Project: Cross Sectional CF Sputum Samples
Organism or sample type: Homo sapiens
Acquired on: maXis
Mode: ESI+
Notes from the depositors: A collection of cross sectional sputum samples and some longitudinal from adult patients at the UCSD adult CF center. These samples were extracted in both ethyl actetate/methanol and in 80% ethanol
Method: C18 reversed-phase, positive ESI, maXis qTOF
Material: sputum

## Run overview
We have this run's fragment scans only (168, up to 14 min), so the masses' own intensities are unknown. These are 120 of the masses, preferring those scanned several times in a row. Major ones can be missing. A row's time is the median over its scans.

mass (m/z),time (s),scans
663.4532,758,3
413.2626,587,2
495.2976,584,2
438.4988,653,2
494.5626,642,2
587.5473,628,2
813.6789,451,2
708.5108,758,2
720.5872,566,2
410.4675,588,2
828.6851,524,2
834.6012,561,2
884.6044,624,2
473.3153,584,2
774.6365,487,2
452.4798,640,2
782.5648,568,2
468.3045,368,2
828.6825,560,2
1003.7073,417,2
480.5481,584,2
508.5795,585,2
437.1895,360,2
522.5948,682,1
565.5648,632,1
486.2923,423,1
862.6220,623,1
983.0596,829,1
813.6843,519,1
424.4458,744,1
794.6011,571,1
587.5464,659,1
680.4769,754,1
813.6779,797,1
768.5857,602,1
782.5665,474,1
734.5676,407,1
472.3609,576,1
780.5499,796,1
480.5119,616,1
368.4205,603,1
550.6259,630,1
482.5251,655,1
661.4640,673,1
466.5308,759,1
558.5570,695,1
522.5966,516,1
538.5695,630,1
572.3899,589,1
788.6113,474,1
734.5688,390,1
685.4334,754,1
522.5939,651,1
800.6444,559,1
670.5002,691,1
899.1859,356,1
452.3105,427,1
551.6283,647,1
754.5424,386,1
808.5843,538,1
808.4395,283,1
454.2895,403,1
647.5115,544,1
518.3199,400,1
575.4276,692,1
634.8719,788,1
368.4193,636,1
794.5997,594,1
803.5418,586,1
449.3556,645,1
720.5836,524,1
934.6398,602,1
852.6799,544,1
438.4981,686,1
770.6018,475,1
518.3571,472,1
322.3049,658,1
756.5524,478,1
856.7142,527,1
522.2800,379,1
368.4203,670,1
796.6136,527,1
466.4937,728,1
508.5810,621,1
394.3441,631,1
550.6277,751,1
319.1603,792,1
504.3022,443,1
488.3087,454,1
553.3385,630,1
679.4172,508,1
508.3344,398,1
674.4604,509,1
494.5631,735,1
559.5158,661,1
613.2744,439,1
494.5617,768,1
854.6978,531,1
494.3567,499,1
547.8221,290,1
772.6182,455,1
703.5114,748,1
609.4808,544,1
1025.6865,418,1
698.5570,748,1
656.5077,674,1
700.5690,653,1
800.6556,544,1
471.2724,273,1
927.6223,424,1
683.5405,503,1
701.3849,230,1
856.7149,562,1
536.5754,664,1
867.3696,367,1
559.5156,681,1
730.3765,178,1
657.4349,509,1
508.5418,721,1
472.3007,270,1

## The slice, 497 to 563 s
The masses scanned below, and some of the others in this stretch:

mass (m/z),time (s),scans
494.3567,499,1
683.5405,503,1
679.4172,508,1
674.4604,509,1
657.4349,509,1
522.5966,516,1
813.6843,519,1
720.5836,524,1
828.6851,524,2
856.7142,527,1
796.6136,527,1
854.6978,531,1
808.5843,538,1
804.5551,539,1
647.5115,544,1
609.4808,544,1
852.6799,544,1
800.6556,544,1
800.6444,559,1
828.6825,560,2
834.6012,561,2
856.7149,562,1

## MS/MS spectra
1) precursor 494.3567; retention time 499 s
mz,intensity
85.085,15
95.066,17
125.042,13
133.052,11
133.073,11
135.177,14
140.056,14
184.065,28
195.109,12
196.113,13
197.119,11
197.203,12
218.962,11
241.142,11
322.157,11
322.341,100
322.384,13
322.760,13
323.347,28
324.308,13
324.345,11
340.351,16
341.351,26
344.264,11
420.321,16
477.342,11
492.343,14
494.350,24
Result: Best ion formula, uncertain: C25H53NO6P+. A better scan would help confirm this.

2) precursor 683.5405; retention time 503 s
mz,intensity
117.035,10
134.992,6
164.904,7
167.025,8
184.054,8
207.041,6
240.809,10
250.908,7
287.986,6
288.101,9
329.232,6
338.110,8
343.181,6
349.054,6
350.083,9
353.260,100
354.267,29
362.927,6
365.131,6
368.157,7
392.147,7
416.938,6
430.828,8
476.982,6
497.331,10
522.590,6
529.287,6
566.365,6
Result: Best ion formula, uncertain: C38H76NaO8+. A better scan would help confirm this. Much of the strong signal is not assigned to this ion.

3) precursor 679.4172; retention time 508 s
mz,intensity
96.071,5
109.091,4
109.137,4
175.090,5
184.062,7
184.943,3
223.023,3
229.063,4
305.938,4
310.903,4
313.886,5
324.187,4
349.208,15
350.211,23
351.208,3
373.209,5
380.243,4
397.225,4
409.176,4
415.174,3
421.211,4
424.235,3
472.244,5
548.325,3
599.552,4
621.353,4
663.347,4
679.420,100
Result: The ion is C39H60NaO8+. Another ion of the same compound would help confirm this.

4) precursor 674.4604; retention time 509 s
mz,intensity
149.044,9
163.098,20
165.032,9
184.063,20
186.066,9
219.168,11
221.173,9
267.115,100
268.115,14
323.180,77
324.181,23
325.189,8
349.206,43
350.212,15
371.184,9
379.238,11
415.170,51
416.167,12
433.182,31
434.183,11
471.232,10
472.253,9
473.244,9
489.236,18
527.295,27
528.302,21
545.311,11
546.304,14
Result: Best ion formula, uncertain: C39H64NO8+. A better scan would help confirm this.

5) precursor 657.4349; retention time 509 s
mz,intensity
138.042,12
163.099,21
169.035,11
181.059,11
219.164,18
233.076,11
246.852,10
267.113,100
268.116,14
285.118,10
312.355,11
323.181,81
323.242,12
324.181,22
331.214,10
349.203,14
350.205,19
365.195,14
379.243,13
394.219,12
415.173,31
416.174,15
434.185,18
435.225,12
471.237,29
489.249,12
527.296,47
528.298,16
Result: The ion is C39H61O8+. A better scan would help confirm this. Much of the strong signal is not assigned to this ion.

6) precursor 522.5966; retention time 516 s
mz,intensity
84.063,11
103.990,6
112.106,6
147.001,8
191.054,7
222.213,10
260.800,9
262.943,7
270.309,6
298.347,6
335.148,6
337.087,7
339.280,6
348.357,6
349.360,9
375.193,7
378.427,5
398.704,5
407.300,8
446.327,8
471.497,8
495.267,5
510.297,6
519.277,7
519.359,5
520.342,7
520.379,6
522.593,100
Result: Best ion formula, uncertain: C36H76N+.

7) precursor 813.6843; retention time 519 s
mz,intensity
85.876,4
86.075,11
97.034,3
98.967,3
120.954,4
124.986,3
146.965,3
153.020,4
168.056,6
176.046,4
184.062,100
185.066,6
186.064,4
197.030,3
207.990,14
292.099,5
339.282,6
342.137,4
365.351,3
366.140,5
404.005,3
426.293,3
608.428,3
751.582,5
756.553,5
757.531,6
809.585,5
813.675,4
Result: Best ion formula, uncertain: C47H94N2O6P+. A better scan would help confirm this.
Peaks:
  184.062 = C11H8N2O+•
  813.675 = C47H94N2O6P+ (precursor)

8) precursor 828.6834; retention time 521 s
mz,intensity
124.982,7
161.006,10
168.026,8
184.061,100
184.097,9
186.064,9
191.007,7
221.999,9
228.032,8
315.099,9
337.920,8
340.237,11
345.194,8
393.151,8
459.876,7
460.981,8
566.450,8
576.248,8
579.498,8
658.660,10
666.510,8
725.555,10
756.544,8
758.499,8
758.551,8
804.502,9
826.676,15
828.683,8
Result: A weak lead: PC O-40:2, C48H94NO7P, [M+H]+. A better scan would help confirm this.
Peaks:
  184.061 = C8H10NO4+
  184.097 = C9H14NO3+
  315.099 = C14H20O6P+
  566.450 = C30H65NO6P+

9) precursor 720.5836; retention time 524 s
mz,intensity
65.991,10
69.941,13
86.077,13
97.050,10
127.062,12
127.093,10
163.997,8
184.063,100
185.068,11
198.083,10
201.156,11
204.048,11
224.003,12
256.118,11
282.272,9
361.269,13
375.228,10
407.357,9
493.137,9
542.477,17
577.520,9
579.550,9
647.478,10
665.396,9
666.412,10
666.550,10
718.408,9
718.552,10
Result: Best ion formula, uncertain: C40H83NO7P+. A better scan would help confirm this. Much of the strong signal is not assigned to this ion.

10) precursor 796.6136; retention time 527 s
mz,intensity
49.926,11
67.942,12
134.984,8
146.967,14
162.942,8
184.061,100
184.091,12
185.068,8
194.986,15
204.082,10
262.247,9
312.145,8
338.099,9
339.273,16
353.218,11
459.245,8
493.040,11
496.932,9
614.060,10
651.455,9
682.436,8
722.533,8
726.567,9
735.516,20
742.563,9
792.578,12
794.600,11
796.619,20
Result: Best ion formula, uncertain: C44H88NNaO7P+. Another ion of the same compound would help confirm this.

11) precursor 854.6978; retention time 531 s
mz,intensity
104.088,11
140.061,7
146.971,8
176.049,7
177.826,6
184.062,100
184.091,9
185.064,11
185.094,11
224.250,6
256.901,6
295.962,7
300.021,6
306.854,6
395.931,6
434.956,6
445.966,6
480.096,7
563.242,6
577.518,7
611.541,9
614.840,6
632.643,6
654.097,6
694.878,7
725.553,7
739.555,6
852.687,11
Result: Best ion formula, uncertain: C50H97NO7P+. A better scan would help confirm this.
Peaks:
  184.062 = C8H10NO4+
  185.094 = C6H18O4P+
  577.518 = C37H69O4+

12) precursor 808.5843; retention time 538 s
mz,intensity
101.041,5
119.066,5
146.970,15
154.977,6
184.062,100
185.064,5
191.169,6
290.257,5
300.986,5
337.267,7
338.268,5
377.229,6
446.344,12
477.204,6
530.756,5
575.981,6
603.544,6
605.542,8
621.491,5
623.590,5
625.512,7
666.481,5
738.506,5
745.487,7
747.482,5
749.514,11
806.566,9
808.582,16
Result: Best ion formula, uncertain: C46H83NO8P+. A better scan would help confirm this.

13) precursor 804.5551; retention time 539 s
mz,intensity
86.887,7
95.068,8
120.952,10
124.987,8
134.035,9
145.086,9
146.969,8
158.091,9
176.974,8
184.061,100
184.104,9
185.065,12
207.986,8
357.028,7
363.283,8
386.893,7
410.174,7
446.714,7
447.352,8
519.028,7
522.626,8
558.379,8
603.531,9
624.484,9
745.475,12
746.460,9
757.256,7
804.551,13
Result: A weak lead: PC 38:7, C46H78NO8P, [M+H]+. A better scan would help confirm this.
Peaks:
  145.086 = C7H13O3+
  184.061 = C8H10NO4+
  603.531 = C39H71O4+
  745.475 = C43H70O8P+ loss of C3H9N
  804.551 = C46H79NO8P+ (precursor)

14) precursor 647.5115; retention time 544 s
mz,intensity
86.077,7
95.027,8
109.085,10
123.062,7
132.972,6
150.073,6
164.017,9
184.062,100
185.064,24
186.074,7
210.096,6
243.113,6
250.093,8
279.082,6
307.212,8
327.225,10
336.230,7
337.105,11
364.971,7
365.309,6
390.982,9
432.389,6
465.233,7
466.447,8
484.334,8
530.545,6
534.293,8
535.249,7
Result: Best ion formula, uncertain: C35H72N2O6P+. A better scan would help confirm this.

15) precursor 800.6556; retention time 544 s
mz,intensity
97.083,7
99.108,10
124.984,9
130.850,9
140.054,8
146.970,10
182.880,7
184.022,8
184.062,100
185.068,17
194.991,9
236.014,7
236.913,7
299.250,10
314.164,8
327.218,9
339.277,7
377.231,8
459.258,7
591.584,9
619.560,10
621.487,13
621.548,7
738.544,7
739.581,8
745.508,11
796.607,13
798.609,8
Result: Best ion formula, uncertain: C46H91NO7P+. A better scan would help confirm this.

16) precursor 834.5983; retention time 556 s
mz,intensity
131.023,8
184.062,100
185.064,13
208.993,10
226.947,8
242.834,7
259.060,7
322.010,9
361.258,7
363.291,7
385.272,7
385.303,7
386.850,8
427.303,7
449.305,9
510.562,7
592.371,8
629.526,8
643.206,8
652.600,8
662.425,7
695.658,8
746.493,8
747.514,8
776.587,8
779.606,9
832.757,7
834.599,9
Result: Best ion formula, uncertain: C48H85NO8P+. A better scan would help confirm this.

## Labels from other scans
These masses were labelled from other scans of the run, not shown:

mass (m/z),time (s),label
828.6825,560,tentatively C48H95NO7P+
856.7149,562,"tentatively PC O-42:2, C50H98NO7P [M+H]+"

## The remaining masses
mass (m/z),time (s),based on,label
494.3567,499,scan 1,tentatively C25H53NO6P+
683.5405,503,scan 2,tentatively C38H76NaO8+ (the spectrum may be mixed)
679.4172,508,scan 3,probably C39H60NaO8+
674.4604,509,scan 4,tentatively C39H64NO8+
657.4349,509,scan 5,probably C39H61O8+ (the spectrum may be mixed)
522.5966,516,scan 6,tentatively C36H76N+
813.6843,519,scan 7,tentatively C47H94N2O6P+
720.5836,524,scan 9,tentatively C40H83NO7P+ (the spectrum may be mixed)
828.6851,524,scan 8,"tentatively PC O-40:2, C48H94NO7P [M+H]+"
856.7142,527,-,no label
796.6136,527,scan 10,tentatively C44H88NNaO7P+
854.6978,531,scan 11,tentatively C50H97NO7P+
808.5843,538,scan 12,tentatively C46H83NO8P+
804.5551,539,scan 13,"tentatively PC 38:7, C46H78NO8P [M+H]+"
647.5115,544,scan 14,tentatively C35H72N2O6P+
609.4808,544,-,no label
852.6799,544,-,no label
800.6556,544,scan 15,tentatively C46H91NO7P+
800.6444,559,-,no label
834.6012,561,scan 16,tentatively C48H85NO8P+